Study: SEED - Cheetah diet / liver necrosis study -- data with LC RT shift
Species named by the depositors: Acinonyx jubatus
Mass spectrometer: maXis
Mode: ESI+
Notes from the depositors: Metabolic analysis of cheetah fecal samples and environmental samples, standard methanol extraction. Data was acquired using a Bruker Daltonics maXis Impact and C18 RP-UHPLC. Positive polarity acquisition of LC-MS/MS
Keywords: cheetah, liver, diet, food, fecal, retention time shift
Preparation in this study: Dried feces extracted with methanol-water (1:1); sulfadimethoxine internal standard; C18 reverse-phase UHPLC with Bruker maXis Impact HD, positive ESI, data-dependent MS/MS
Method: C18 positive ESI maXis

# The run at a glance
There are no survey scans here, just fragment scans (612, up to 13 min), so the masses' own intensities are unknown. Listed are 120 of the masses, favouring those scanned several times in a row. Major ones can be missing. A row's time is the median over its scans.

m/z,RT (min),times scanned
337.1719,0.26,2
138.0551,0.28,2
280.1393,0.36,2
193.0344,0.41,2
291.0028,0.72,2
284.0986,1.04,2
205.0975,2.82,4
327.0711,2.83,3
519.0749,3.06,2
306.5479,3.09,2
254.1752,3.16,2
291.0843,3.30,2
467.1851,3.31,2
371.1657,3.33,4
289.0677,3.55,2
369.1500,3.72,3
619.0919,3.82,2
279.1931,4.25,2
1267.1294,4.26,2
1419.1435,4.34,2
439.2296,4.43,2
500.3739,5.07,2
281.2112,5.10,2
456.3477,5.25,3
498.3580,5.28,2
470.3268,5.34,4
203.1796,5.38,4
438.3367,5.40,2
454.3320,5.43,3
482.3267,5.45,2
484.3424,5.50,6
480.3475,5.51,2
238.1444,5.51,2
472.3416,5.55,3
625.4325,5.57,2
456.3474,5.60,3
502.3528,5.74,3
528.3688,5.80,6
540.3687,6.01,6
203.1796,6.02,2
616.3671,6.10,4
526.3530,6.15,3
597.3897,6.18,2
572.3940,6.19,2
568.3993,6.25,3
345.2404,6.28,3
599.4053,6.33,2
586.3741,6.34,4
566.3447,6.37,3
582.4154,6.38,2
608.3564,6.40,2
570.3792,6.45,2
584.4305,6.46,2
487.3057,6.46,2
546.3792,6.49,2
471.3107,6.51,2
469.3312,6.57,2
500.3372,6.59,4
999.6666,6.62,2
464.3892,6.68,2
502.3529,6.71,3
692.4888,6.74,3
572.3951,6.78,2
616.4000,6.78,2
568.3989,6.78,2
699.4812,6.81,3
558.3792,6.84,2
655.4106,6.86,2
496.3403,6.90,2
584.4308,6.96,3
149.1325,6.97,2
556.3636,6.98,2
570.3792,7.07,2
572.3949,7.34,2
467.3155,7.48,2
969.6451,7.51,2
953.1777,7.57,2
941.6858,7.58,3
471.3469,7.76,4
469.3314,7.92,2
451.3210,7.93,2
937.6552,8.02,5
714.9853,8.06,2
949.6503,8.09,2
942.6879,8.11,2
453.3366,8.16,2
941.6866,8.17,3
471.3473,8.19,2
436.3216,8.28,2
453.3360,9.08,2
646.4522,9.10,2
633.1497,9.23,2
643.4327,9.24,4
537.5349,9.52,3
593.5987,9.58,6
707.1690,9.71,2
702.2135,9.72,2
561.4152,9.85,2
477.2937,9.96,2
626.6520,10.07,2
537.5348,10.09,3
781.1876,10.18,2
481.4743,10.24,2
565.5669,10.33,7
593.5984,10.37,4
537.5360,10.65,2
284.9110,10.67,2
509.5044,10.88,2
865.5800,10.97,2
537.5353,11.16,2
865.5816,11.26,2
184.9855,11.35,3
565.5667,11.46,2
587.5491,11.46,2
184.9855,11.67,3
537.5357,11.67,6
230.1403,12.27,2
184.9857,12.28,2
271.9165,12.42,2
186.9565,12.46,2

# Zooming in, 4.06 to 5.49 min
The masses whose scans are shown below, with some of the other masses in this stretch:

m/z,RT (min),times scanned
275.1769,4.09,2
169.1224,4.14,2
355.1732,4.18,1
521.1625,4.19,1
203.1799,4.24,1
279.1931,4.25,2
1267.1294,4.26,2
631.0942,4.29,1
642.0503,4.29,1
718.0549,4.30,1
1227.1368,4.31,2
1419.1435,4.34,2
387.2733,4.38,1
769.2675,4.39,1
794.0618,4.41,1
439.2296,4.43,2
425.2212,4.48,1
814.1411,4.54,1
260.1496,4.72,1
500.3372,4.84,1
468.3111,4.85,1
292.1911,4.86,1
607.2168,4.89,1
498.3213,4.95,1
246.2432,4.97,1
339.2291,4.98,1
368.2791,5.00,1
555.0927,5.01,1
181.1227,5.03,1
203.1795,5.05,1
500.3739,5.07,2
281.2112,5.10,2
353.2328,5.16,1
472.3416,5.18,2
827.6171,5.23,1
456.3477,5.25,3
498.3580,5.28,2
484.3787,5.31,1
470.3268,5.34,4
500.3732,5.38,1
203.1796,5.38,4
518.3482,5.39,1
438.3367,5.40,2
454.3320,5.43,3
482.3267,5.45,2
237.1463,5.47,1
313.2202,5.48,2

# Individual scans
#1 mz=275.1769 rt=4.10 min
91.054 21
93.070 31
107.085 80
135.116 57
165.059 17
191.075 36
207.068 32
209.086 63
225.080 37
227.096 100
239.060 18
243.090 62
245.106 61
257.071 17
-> Likely calcium adduct ion: CaC12H29NO3+. Estimated probability 0.63.

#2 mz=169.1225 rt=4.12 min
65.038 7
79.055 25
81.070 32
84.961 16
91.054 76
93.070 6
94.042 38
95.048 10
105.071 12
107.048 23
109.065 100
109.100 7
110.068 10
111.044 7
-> Assigned product ions: 109.065 C7H9O+, 91.054 C7H7+, 81.070 C6H9+, 79.055 C6H7+. C10H17O2+; most likely C10H16O2 as [M+H]+. No structure assigned. Estimated probability 0.97.

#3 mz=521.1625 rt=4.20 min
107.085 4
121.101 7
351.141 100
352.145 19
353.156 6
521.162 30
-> Assigned ions: 353.156 C16H26NaO7+, 351.141 C16H24NaO7+, 121.101 C9H13+. C23H30NaO12+; most likely C23H30O12 as [M+Na]+. No structure assigned. Estimated probability 0.97.
Structure candidates for C23H30O12 [M+Na]+, most likely first:
  Eucalmaidin B, CC(C)(O)C1CC=C(C(=O)OCC2OC(Oc3c(O)cc(C(=O)O)cc3O)C(O)C(O)C2O)CC1, p=20%
  Eucaglobulin, CC(C)(O)C1CC=C(C(=O)OCC2OC(OC(=O)c3cc(O)c(O)c(O)c3)C(O)C(O)C2O)CC1, p=13%
  cypellocarpin A, CC(C)(O)C1CC=C(C(=O)OCC2OC(Oc3cc(C(=O)O)cc(O)c3O)C(O)C(O)C2O)CC1, p=8%
  none of these, p=59%

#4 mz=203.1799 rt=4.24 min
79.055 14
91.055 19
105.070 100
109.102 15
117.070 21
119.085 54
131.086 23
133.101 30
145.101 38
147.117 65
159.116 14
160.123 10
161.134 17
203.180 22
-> Assigned ions: 147.117 C11H15+, 105.070 C8H9+. Ion formula C15H23+; adduct and structure open. Estimated probability 1.00.

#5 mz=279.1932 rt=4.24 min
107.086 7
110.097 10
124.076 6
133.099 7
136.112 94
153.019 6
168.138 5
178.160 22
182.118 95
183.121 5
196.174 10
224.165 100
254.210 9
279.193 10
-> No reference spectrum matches. No formula scored well.

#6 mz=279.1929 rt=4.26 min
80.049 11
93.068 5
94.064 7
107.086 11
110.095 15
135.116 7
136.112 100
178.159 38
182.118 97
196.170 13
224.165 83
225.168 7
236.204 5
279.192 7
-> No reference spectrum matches. No formula scored well.

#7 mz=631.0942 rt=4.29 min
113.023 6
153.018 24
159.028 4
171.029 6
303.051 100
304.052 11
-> Assigned ions: 303.051 C15H11O7+, 171.029 C7H7O5+, 153.018 C7H5O4+, 113.023 C5H5O3+. Ion formula C28H23O17+; adduct and structure open. Estimated probability 0.98. Likely class: Flavonoids.

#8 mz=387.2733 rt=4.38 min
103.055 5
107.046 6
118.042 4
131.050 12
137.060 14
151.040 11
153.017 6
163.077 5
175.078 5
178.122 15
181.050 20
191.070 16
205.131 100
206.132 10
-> Ion formula C20H36N4NaO2+; adduct and structure open. A better scan would help confirm this. Estimated probability 0.93.

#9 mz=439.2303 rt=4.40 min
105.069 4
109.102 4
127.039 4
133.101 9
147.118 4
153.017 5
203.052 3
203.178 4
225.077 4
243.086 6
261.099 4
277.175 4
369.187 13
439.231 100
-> C21H36NaO8+; most likely C21H36O8 as [M+Na]+. No structure assigned. Estimated probability 0.91. Likely class: Prenol lipids. A better scan would help confirm this.

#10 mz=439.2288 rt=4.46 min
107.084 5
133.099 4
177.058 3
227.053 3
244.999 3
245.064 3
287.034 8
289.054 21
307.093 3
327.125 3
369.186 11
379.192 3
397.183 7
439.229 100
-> Best ion formula, uncertain: C21H36NaO8+. A better scan would help confirm this.

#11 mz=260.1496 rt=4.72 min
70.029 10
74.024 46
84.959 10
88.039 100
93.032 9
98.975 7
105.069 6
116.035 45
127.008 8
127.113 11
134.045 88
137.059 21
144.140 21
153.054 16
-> Assigned product ions: 137.059 C8H9O2+, 134.045 C4H8NO4+, 116.035 C4H6NO3+, 88.039 C3H6NO2+, 74.024 C2H4NO2+, 70.029 C3H4NO+. [M+H]+ of C12H21NO5, probably Asp-C8:0, CCCCCCCC(=O)NC(CC(=O)O)C(=O)O. Estimated probability 0.71. Likely class: Carboxylic acids and derivatives.
Structure candidates for C12H21NO5 [M+H]+, most likely first:
  Asp-C8:0, CCCCCCCC(=O)NC(CC(=O)O)C(=O)O, p=71%
  2-(4,5-dimethylhexanoylamino)butanedioic acid, CC(C)C(C)CCC(=O)NC(CC(=O)O)C(=O)O, p=3%
  none of these, p=26%

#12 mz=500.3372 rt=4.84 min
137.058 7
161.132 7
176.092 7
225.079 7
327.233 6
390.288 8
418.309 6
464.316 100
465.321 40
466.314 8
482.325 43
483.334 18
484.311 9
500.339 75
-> Assigned ions: 482.325 C30H44NO4+, 464.316 C30H42NO3+, 161.132 C12H17+. Best ion formula, uncertain: C30H46NO5+. Estimated probability 0.86.

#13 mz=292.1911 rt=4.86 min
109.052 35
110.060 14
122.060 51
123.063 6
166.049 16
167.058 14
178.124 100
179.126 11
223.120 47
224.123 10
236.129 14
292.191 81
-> C17H26NO3+; most likely C17H25NO3 as [M+H]+. No structure assigned. Estimated probability 0.92. Likely class: Carboxylic acids and derivatives.

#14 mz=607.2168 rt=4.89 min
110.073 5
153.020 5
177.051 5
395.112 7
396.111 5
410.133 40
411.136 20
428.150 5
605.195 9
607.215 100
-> C31H36NaO11+; most likely C31H36O11 as [M+Na]+. No structure assigned. Estimated probability 0.91. Likely class: Furanoid lignans.
Structure candidates for C31H36O11 [M+Na]+, most likely first:
  buddlenol B, COc1cc(C(O)C(CO)Oc2c(OC)cc(C3Oc4c(OC)cc(C=CCO)cc4C3CO)cc2OC)ccc1O, p=25%
  Hedyotol C, COc1cc(C(O)C(CO)Oc2c(OC)cc(C3OCC4C(c5ccc(O)c(OC)c5)OCC34)cc2OC)ccc1O, p=23%
  none of these, p=52%

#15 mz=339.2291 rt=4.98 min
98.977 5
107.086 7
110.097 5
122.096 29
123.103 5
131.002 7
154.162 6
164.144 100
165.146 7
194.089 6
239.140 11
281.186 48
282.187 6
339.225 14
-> Ion formula C21H32NaO2+; adduct and structure open. Another ion of the same compound would help confirm this. Much of the strong signal is not assigned to this ion.

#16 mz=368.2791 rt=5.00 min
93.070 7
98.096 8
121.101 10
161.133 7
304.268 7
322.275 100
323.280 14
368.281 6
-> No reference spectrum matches. Formula candidates: C21H38NO4+, score 0.92. Top candidate: [M+H]+ of C21H37NO4. If C21H38NO4+: peaks explained: 322.275 C20H36NO2+, 121.101 C9H13+.

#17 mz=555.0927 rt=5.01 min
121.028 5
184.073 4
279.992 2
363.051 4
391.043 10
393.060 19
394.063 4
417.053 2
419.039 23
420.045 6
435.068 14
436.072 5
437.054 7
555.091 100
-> Assigned product ions: 393.060 C21H13O8+, 363.051 C20H11O7+, 121.028 C7H5O2+. C30H19O11+; most likely C30H18O11 as [M+H]+. No structure assigned.

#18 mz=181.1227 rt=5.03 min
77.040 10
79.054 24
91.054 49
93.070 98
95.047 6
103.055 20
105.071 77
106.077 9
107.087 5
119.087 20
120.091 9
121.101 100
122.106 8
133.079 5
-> Fragments: 121.101 C9H13+, 105.071 C8H9+, 93.070 C7H9+. Ion formula C11H17O2+; adduct and structure open. Estimated probability 1.00.

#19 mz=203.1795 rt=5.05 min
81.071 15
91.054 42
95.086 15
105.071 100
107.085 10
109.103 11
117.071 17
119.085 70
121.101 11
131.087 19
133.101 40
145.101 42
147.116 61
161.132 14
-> Peaks explained: 147.116 C11H15+, 105.071 C8H9+. Ion formula C15H23+; adduct and structure open. Estimated probability 1.00.

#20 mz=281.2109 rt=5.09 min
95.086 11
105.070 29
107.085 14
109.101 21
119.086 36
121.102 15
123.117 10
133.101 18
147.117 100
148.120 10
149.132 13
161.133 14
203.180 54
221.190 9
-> Assigned product ions: 203.180 C15H23+, 147.117 C11H15+, 119.086 C9H11+, 105.070 C8H9+. Ion formula C17H29O3+; adduct and structure open. Estimated probability 1.00.

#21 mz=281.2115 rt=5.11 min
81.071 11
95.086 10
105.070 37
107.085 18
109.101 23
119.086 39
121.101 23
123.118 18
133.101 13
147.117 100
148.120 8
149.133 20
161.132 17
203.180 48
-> Fragment formulas: 203.180 C15H23+, 147.117 C11H15+, 121.101 C9H13+, 119.086 C9H11+, 109.101 C8H13+, 105.070 C8H9+. Ion formula C17H29O3+; adduct and structure open. Estimated probability 1.00.

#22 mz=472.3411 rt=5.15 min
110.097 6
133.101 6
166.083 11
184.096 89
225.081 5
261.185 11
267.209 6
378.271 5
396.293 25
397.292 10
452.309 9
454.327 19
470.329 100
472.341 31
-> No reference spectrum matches. No formula scored well. Small ions: 133.101 C10H13+, 110.097 C7H12N+.

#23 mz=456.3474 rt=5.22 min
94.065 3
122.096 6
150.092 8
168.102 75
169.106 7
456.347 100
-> Best ion formula, uncertain: C29H46NO3+. Estimated probability 0.51.

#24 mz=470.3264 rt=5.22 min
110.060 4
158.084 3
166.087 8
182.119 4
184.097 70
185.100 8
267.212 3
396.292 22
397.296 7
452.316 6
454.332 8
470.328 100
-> Fragments: 452.316 C29H42NO3+, 396.292 C26H38NO2+, 184.097 C9H14NO3+, 166.087 C9H12NO2+. Best ion formula, uncertain: C29H44NO4+. Estimated probability 0.61.

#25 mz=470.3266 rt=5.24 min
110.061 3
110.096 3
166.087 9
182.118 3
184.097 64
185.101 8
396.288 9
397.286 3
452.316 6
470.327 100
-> Fragment formulas: 452.316 C29H42NO3+, 184.097 C9H14NO3+, 182.118 C10H16NO2+, 166.087 C9H12NO2+, 110.096 C7H12N+, 110.061 C6H8NO+. Best ion formula, uncertain: C29H44NO4+. Estimated probability 0.61.

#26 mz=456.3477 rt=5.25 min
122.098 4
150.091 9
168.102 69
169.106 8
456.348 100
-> Fragment formulas: 168.102 C9H14NO2+, 150.091 C9H12NO+. Best ion formula, uncertain: C29H46NO3+. Estimated probability 0.51.

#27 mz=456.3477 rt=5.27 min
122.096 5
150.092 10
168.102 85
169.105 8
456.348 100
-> Assigned product ions: 168.102 C9H14NO2+, 150.092 C9H12NO+. Best ion formula, uncertain: C29H46NO3+. Estimated probability 0.51.

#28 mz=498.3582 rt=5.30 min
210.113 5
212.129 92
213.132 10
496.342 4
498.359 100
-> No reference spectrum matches. Formula candidates: C31H48NO4+, score 0.85. If C31H48NO4+: fragment formulas: 212.129 C11H18NO3+, 210.113 C11H16NO3+.

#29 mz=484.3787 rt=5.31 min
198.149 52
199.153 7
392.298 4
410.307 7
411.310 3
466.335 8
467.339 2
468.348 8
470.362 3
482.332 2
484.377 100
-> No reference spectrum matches. Formula candidates: C31H50NO3+, score 0.57. Top candidate: [M+H]+ of C31H49NO3. If C31H50NO3+: assigned ions: 468.348 C30H46NO3+, 198.149 C11H20NO2+.

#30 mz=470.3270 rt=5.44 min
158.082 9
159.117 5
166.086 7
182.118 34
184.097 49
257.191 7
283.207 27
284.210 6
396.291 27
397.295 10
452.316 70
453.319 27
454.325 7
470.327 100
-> Assigned product ions: 452.316 C29H42NO3+, 396.291 C26H38NO2+, 184.097 C9H14NO3+, 182.118 C10H16NO2+. Ion formula C29H44NO4+; adduct and structure open. Estimated probability 0.98.

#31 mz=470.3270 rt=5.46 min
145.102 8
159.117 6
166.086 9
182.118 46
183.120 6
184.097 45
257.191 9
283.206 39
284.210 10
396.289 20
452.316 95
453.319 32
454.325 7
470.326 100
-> Assigned ions: 452.316 C29H42NO3+, 182.118 C10H16NO2+. Ion formula C29H44NO4+; adduct and structure open. Estimated probability 0.98.

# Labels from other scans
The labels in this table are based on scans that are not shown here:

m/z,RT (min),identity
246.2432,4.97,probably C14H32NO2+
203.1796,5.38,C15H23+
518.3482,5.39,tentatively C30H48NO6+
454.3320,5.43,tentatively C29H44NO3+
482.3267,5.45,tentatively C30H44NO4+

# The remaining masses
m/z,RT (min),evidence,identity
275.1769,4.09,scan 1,probably a calcium adduct ion
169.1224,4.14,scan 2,probably C10H16O2 [M+H]+
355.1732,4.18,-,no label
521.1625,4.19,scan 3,probably C23H30O12 [M+Na]+
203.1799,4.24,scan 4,C15H23+
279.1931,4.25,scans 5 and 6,no label
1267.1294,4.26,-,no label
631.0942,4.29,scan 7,C28H23O17+
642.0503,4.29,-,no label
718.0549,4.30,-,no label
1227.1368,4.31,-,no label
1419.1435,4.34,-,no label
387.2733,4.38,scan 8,probably C20H36N4NaO2+
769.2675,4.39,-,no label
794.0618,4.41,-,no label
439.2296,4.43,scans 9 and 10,probably C21H36O8 [M+Na]+
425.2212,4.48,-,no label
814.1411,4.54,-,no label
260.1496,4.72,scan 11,"likely Asp-C8:0, C12H21NO5 [M+H]+"
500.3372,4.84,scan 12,tentatively C30H46NO5+
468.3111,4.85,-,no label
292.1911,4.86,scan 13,probably C17H25NO3 [M+H]+
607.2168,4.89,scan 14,probably C31H36O11 [M+Na]+
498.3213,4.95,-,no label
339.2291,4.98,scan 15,probably C21H32NaO2+ (the spectrum may be mixed)
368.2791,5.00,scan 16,no label
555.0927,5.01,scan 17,probably C30H18O11 [M+H]+
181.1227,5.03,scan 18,C11H17O2+
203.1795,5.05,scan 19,C15H23+
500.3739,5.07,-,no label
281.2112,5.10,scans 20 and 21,C17H29O3+
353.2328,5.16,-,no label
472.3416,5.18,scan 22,no label
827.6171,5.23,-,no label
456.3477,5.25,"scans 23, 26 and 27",tentatively C29H46NO3+
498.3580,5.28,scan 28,no label
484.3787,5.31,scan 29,no label
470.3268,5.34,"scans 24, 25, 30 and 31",tentatively C29H44NO4+
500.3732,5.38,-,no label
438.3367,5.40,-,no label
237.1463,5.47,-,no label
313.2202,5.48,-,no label